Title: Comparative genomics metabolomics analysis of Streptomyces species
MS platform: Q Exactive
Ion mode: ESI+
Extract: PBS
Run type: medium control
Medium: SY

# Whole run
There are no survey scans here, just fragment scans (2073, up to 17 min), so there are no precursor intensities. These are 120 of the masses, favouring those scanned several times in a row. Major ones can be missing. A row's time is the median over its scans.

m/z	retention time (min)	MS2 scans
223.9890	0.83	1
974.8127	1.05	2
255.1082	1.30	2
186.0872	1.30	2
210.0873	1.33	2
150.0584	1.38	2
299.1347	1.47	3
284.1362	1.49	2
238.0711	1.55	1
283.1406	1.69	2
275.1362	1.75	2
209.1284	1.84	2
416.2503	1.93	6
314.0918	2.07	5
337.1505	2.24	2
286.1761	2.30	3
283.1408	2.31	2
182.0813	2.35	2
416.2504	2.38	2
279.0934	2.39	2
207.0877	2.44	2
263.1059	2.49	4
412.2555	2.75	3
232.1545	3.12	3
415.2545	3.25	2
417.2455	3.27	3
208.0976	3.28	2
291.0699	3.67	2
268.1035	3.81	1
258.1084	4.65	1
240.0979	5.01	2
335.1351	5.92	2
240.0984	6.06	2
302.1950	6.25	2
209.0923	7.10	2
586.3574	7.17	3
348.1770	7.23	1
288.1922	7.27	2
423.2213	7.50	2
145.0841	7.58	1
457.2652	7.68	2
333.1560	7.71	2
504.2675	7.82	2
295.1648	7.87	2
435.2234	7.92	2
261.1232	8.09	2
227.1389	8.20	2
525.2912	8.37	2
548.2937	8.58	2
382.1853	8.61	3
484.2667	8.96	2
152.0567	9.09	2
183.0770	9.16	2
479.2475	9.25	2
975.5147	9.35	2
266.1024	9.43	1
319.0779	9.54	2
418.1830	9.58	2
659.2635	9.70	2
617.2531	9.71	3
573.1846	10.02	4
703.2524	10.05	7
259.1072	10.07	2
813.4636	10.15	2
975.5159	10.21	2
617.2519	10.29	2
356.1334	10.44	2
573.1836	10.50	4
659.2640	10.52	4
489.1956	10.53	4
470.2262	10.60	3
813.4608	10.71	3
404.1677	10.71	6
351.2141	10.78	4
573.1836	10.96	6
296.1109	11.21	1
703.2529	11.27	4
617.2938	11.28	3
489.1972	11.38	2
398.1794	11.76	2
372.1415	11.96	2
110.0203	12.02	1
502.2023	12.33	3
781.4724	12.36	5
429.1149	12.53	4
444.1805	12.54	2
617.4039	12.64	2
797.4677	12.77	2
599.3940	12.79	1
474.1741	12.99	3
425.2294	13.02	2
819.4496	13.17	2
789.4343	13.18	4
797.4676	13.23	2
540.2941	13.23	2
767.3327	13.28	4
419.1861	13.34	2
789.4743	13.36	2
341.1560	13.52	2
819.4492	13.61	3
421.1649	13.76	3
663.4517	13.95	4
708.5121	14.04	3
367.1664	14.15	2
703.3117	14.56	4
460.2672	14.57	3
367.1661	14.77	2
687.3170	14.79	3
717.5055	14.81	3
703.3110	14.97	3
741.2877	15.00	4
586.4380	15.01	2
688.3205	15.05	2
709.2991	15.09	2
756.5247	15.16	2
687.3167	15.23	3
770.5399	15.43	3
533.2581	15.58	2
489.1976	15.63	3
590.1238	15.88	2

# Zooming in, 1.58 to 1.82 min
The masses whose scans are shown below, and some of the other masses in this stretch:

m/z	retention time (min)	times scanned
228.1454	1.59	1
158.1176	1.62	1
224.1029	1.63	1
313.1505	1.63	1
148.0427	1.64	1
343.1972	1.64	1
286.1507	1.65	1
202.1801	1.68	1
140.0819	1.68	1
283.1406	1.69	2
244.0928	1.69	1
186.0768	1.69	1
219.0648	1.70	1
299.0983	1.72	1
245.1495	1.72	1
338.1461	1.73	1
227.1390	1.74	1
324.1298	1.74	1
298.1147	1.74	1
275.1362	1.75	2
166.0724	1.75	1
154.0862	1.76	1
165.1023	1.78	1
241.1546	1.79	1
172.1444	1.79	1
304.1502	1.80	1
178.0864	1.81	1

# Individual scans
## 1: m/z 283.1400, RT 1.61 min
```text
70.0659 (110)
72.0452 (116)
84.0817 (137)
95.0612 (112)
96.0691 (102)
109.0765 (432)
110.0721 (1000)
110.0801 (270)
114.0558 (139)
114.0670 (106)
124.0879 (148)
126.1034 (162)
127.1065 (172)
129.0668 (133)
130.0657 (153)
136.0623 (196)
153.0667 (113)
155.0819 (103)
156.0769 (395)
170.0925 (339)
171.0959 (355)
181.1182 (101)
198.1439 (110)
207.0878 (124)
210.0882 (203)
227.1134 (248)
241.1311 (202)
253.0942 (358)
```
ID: Best ion formula, uncertain: C12H19N4O4+.
Peaks: 253.0942 = C10H13N4O4+; 227.1134 = C9H15N4O3+; 210.0882 = C9H12N3O3+; 207.0878 = C9H11N4O2+; 170.0925 = C7H12N3O2+; 156.0769 = C6H10N3O2+; 155.0819 = C7H11N2O2+; 153.0667 = C7H9N2O2+; 130.0657 = C9H8N+; 129.0668 = C5H9N2O2+; 126.1034 = C6H12N3+; 124.0879 = C6H10N3+; 114.0670 = C4H8N3O+; 114.0558 = C5H8NO2+; 110.0721 = C5H8N3+; 109.0765 = C6H9N2+; 95.0612 = C5H7N2+; 84.0817 = C5H10N+; 72.0452 = C3H6NO+; 70.0659 = C4H8N+
Candidates for C12H18N4O4 [M+H]+, with the chance of each: CC(=O)NCCCC(=O)NC(Cc1cnc[nH]1)C(=O)O 0.11; CC(=O)NCCC(=O)NC(Cc1cncn1C)C(=O)O (in silico) 0.04; CCC(=O)NCCC(=O)NC(Cc1cnc[nH]1)C(=O)O 0.03; not listed 0.82

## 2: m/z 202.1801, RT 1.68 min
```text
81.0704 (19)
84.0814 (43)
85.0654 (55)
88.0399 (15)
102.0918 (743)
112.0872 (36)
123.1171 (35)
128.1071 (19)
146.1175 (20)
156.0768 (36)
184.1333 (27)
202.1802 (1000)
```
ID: 4-Hydroxy-1-(2-hydroxyethyl)-2,2,6,6-tetramethylpiperidine, C11H23NO2, [M+H]+, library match (level 2). SMILES CC1(C)CC(O)CC(C)(C)N1CCO.
Peaks: 202.1802 = C11H24NO2+ precursor; 146.1175 = C7H16NO2+; 128.1071 = C7H14NO+; 123.1171 = C9H15+; 102.0918 = C5H12NO+; 85.0654 = C5H9O+; 84.0814 = C5H10N+ tetrahydropyridinium (piperidine type); 81.0704 = C6H9+

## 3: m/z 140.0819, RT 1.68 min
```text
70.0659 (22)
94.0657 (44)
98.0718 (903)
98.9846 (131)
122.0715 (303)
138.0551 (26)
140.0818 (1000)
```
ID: Ion formula C6H10N3O+; adduct and structure open. Class: Organonitrogen compounds.
Peaks: 140.0818 = C6H10N3O+ precursor; 122.0715 = C6H8N3+; 98.0718 = C4H8N3+

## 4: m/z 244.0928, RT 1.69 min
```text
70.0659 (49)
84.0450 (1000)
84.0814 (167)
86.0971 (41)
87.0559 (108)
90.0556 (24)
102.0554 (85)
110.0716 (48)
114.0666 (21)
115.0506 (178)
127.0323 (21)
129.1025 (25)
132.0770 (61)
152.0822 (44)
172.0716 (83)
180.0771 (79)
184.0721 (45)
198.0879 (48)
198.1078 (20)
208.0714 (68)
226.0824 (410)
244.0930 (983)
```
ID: Ion C9H14N3O5+, likely [M+H]+ of C9H13N3O5; structure open. Class: Carboxylic acids and derivatives.
Peaks: 244.0930 = C9H14N3O5+ precursor; 226.0824 = C9H12N3O4+; 208.0714 = C9H10N3O3+; 198.0879 = C8H12N3O3+; 180.0771 = C8H10N3O2+; 172.0716 = C6H10N3O3+; 152.0822 = C7H10N3O+; 132.0770 = C4H10N3O2+; 115.0506 = C4H7N2O2+; 110.0716 = C5H8N3+; 102.0554 = C4H8NO2+; 87.0559 = C3H7N2O+; 86.0971 = C5H12N+; 84.0814 = C5H10N+; 84.0450 = C4H6NO+; 70.0659 = C4H8N+

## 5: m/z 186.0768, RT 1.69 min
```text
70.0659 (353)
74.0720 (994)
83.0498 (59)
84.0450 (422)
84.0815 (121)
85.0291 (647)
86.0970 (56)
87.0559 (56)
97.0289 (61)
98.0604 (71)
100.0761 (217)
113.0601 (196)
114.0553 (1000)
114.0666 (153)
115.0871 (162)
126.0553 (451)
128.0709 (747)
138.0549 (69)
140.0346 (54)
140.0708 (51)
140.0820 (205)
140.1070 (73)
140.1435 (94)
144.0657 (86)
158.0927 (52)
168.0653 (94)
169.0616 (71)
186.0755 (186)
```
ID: Best ion formula, uncertain: C8H12NO4+. A better scan would help confirm this.
Peaks: 186.0755 = C8H12NO4+ precursor; 168.0653 = C8H10NO3+; 144.0657 = C6H10NO3+; 140.0708 = C7H10NO2+; 140.0346 = C6H6NO3+; 138.0549 = C7H8NO2+; 128.0709 = C6H10NO2+; 126.0553 = C6H8NO2+; 114.0553 = C5H8NO2+; 113.0601 = C6H9O2+; 100.0761 = C5H10NO+; 98.0604 = C5H8NO+; 97.0289 = C5H5O2+; 86.0970 = C5H12N+; 85.0291 = C4H5O2+; 84.0815 = C5H10N+; 84.0450 = C4H6NO+; 83.0498 = C5H7O+; 70.0659 = C4H8N+

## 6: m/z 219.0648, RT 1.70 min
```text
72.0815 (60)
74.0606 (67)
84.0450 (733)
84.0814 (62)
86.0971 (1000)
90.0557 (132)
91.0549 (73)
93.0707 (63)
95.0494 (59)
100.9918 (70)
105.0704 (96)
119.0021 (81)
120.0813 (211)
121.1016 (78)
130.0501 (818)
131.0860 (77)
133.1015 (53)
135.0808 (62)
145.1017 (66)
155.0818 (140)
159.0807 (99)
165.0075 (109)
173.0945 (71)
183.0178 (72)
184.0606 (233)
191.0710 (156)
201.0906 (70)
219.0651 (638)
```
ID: Mass differences fit CO to 191.0710. Fragments with one fitting formula: 155.0818 C7H11N2O2+, 135.0808 C9H11O+, 131.0860 C10H11+, 105.0704 C8H9+, 95.0494 C6H7O+, 91.0549 C7H7+, 90.0557 C3H8NO2+, 86.0971 C5H12N+, 84.0814 C5H10N+, 84.0450 C4H6NO+, 74.0606 C3H8NO+, 72.0815 C4H10N+. Formula: undetermined. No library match.

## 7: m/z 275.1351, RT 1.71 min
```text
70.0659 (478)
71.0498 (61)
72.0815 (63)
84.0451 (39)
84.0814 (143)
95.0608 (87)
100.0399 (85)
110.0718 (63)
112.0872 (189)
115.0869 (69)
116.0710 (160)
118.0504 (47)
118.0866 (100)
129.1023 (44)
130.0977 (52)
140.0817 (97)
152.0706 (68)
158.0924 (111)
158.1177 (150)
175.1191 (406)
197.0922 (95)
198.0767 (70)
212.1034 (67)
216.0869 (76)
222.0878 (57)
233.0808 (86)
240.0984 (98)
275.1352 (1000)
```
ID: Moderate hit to 5-carbamimidamido-2-(3-carboxypropanoylamino)pentanoic acid, N=C(N)NCCCC(NC(=O)CCC(=O)O)C(=O)O; C10H18N4O5 as [M+H]+. The formula is firmer than the structure. Compound class: Organic acids and derivatives / Carboxylic acids and derivatives.
Peaks: 275.1352 = C10H19N4O5+ precursor; 240.0984 = C10H14N3O4+; 222.0878 = C10H12N3O3+; 216.0869 = C9H14NO5+; 212.1034 = C9H14N3O3+; 198.0767 = C9H12NO4+; 197.0922 = C9H13N2O3+; 175.1191 = C6H15N4O2+; 158.0924 = C6H12N3O2+; 140.0817 = C6H10N3O+; 116.0710 = C5H10NO2+; 112.0872 = C5H10N3+; 95.0608 = C5H7N2+; 70.0659 = C4H8N+

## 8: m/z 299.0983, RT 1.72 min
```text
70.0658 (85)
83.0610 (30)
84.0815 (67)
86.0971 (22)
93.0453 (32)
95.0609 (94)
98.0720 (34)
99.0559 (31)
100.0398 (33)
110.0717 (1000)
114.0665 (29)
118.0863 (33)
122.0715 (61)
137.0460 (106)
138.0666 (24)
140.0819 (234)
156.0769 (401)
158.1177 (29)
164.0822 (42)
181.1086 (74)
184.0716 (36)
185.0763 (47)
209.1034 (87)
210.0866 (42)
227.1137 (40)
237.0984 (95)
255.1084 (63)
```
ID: Ion C11H15N4O6+, likely [M+H]+ of C11H14N4O6; structure open. Class: Peptidomimetics.
Peaks: 255.1084 = C10H15N4O4+; 237.0984 = C10H13N4O3+; 227.1137 = C9H15N4O3+; 209.1034 = C9H13N4O2+; 181.1086 = C8H13N4O+; 164.0822 = C8H10N3O+; 156.0769 = C6H10N3O2+; 140.0819 = C6H10N3O+; 137.0460 = C5H5N4O+; 122.0715 = C6H8N3+; 110.0717 = C5H8N3+; 95.0609 = C5H7N2+; 84.0815 = C5H10N+; 70.0658 = C4H8N+
Candidates for C11H14N4O6 [M+H]+, with the chance of each: O=C(CCNC(=O)C(=O)O)NC(Cc1cnc[nH]1)C(=O)O (in silico) 0.21; not listed 0.79

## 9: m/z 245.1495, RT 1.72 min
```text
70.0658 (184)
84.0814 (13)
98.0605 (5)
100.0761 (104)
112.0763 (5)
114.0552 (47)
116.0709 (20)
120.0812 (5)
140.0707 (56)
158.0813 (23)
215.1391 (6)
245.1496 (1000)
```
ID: Ion C11H21N2O4+, likely [M]+ of C11H21N2O4; structure open. Class: Carboxylic acids and derivatives.
Peaks: 245.1496 = C11H21N2O4+ precursor; 158.0813 = C7H12NO3+; 140.0707 = C7H10NO2+; 116.0709 = C5H10NO2+; 114.0552 = C5H8NO2+; 100.0761 = C5H10NO+; 84.0814 = C5H10N+; 70.0658 = C4H8N+
Candidates for C11H21N2O4 [M]+, with the chance of each: C[N+](C)(C)C(CO)C(=O)N1CCCC1C(=O)O (in silico) 0.18; not listed 0.82

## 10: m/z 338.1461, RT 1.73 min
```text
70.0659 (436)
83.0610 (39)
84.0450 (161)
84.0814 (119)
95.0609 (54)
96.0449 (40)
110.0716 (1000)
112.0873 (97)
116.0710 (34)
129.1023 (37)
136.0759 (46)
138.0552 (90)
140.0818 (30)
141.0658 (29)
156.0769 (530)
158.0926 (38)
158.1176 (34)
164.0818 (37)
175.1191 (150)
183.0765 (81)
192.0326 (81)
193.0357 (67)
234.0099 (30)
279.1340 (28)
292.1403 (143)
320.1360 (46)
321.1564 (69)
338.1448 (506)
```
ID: Ion C14H20N5O5+, likely [M+H]+ of C14H19N5O5; structure open.
Peaks: 338.1448 = C14H20N5O5+ precursor; 320.1360 = C14H18N5O4+; 292.1403 = C13H18N5O3+; 193.0357 = C7H5N4O3+; 183.0765 = C8H11N2O3+; 175.1191 = C6H15N4O2+; 156.0769 = C6H10N3O2+; 138.0552 = C7H8NO2+; 136.0759 = C8H10NO+; 112.0873 = C5H10N3+; 110.0716 = C5H8N3+; 96.0449 = C5H6NO+; 95.0609 = C5H7N2+; 84.0814 = C5H10N+; 84.0450 = C4H6NO+; 70.0659 = C4H8N+

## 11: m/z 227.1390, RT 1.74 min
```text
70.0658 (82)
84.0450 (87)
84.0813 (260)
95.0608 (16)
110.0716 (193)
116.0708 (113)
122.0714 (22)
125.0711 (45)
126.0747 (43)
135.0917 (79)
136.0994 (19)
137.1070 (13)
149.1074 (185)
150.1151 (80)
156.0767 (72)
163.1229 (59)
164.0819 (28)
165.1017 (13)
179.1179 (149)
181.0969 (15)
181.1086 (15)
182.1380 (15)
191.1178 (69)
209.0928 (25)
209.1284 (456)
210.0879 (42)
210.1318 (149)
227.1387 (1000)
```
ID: Ion C11H19N2O3+, likely [M+H]+ of C11H18N2O3; structure open. A better scan would help confirm this.
Peaks: 227.1387 = C11H19N2O3+ precursor; 209.1284 = C11H17N2O2+; 191.1178 = C11H15N2O+; 179.1179 = C10H15N2O+; 163.1229 = C10H15N2+; 150.1151 = C9H14N2+•; 149.1074 = C9H13N2+; 135.0917 = C8H11N2+; 125.0711 = C6H9N2O+; 116.0708 = C5H10NO2+; 84.0813 = C5H10N+; 84.0450 = C4H6NO+; 70.0658 = C4H8N+

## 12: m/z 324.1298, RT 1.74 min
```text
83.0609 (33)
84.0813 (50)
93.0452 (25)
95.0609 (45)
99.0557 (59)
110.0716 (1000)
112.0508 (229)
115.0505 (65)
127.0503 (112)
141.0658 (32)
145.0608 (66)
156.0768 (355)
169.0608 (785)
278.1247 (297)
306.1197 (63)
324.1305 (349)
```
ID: Ion C13H18N5O5+, likely [M+H]+ of C13H17N5O5; structure open. Class: Carboxylic acids and derivatives.
Peaks: 324.1305 = C13H18N5O5+ precursor; 306.1197 = C13H16N5O4+; 278.1247 = C12H16N5O3+; 169.0608 = C7H9N2O3+; 156.0768 = C6H10N3O2+; 145.0608 = C5H9N2O3+; 127.0503 = C5H7N2O2+; 115.0505 = C4H7N2O2+; 112.0508 = C4H6N3O+; 110.0716 = C5H8N3+; 99.0557 = C4H7N2O+; 95.0609 = C5H7N2+; 84.0813 = C5H10N+

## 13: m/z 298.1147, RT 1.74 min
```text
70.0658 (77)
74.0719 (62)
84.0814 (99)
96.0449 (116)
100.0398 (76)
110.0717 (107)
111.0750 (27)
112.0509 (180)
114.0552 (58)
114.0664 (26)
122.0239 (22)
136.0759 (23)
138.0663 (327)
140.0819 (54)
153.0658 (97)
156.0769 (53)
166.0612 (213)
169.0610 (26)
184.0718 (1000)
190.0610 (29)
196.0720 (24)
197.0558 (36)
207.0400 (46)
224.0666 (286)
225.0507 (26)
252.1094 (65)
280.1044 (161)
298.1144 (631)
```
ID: The ion is best explained as C11H16N5O5+.
Peaks: 298.1144 = C11H16N5O5+ precursor; 280.1044 = C11H14N5O4+; 252.1094 = C10H14N5O3+; 224.0666 = C9H10N3O4+; 207.0400 = C9H7N2O4+; 184.0718 = C7H10N3O3+; 166.0612 = C7H8N3O2+; 156.0769 = C6H10N3O2+; 153.0658 = C7H9N2O2+; 140.0819 = C6H10N3O+; 138.0663 = C6H8N3O+; 112.0509 = C4H6N3O+; 110.0717 = C5H8N3+; 100.0398 = C4H6NO2+; 96.0449 = C5H6NO+; 84.0814 = C5H10N+; 70.0658 = C4H8N+

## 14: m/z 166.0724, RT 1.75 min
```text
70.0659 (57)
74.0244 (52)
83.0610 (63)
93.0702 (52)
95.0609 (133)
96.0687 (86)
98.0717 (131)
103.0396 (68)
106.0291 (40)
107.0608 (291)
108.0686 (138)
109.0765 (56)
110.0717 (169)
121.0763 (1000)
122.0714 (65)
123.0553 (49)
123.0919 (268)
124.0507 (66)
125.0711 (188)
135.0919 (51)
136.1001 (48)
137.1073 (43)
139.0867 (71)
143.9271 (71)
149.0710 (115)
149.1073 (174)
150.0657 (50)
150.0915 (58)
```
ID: Best ion formula, uncertain: C6H8N5O+. Some main peaks are unassigned, so the spectrum may be mixed.

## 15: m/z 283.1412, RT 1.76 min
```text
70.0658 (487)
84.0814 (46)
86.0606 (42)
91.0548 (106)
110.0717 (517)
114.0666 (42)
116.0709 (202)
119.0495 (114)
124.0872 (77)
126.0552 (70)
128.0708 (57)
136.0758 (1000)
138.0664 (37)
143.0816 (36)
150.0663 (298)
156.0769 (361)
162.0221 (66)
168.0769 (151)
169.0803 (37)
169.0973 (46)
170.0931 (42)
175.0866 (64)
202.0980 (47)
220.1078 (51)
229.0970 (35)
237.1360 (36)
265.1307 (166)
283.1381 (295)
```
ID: Best ion formula, uncertain: C12H19N4O4+. A better scan would help confirm this.
Peaks: 283.1381 = C12H19N4O4+ precursor; 265.1307 = C12H17N4O3+; 220.1078 = C11H14N3O2+; 202.0980 = C11H12N3O+; 175.0866 = C10H11N2O+; 170.0931 = C7H12N3O2+; 169.0973 = C8H13N2O2+; 168.0769 = C7H10N3O2+; 156.0769 = C6H10N3O2+; 150.0663 = C7H8N3O+; 136.0758 = C8H10NO+; 128.0708 = C6H10NO2+; 126.0552 = C6H8NO2+; 124.0872 = C6H10N3+; 119.0495 = C8H7O+; 116.0709 = C5H10NO2+; 114.0666 = C4H8N3O+; 110.0717 = C5H8N3+; 91.0548 = C7H7+; 86.0606 = C4H8NO+; 84.0814 = C5H10N+; 70.0658 = C4H8N+

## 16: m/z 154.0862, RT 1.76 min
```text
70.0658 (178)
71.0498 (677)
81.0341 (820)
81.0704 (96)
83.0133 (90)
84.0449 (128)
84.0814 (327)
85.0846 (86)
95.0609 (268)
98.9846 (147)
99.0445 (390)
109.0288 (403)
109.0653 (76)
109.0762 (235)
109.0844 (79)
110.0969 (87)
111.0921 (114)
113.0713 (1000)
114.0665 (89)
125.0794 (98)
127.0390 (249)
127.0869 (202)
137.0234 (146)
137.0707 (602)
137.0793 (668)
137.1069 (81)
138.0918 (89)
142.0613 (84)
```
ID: Ion formula C8H12NO2+; adduct and structure open. Some main peaks are unassigned, so the spectrum may be mixed.

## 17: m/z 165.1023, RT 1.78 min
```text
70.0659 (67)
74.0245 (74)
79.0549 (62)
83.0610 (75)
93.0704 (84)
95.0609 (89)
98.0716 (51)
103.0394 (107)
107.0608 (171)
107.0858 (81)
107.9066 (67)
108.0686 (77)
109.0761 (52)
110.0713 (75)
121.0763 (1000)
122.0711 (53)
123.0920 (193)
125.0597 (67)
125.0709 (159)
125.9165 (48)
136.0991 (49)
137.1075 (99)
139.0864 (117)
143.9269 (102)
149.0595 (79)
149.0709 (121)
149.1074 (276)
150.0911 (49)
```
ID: Ion C9H13N2O+, likely [M+H]+ of C9H12N2O; structure open. A better scan would help confirm this.
Peaks: 149.0709 = C8H9N2O+; 139.0864 = C7H11N2O+; 137.1075 = C8H13N2+; 125.0709 = C6H9N2O+; 123.0920 = C7H11N2+; 121.0763 = C7H9N2+; 109.0761 = C6H9N2+; 107.0858 = C8H11+; 107.0608 = C6H7N2+; 95.0609 = C5H7N2+; 93.0704 = C7H9+; 83.0610 = C4H7N2+; 79.0549 = C6H7+; 70.0659 = C4H8N+

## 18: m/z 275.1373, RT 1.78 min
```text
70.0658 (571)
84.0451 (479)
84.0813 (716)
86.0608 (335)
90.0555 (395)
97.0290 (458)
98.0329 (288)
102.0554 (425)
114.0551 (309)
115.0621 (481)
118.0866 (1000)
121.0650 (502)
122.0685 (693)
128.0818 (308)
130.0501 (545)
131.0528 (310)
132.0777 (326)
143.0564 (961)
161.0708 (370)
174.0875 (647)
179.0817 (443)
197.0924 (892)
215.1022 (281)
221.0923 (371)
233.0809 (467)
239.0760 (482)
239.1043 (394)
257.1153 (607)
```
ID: Fragments with one fitting formula: 130.0501 C5H8NO3+, 128.0818 C5H10N3O+, 121.0650 C8H9O+, 118.0866 C5H12NO2+, 114.0551 C5H8NO2+, 102.0554 C4H8NO2+, 97.0290 C5H5O2+, 90.0555 C3H8NO2+, 86.0608 C4H8NO+, 84.0813 C5H10N+, 84.0451 C4H6NO+, 70.0658 C4H8N+. Formula: undetermined. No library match.

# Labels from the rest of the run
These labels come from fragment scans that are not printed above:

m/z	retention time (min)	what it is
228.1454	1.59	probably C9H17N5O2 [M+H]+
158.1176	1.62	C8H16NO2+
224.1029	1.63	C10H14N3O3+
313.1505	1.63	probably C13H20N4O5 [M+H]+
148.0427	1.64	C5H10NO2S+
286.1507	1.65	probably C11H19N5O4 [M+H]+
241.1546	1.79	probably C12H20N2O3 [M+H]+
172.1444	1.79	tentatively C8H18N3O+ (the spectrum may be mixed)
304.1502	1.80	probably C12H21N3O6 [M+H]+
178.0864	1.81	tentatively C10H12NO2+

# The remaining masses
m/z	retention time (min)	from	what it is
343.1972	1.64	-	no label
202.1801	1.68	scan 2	putatively 4-Hydroxy-1-(2-hydroxyethyl)-2,2,6,6-tetramethylpiperidine, C11H23NO2 [M+H]+, usually a lab contaminant
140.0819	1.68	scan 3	C6H10N3O+
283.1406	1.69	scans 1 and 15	tentatively C12H19N4O4+
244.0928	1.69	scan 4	probably C9H13N3O5 [M+H]+
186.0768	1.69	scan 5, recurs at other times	tentatively C8H12NO4+ (perhaps background, or a peak's tail)
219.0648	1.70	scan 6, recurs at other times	no label (perhaps background, or a peak's tail)
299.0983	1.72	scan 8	probably C11H14N4O6 [M+H]+
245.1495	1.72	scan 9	probably C11H21N2O4 [M]+
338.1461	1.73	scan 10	probably C14H19N5O5 [M+H]+
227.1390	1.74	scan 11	probably C11H18N2O3 [M+H]+
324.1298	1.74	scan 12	probably C13H17N5O5 [M+H]+
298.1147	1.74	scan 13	C11H16N5O5+
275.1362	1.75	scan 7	tentatively 5-carbamimidamido-2-(3-carboxypropanoylamino)pentanoic acid or an isomer, C10H18N4O5 [M+H]+
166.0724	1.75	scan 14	tentatively C6H8N5O+ (the spectrum may be mixed)
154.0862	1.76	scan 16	probably C8H12NO2+ (the spectrum may be mixed)
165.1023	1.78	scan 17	probably C9H12N2O [M+H]+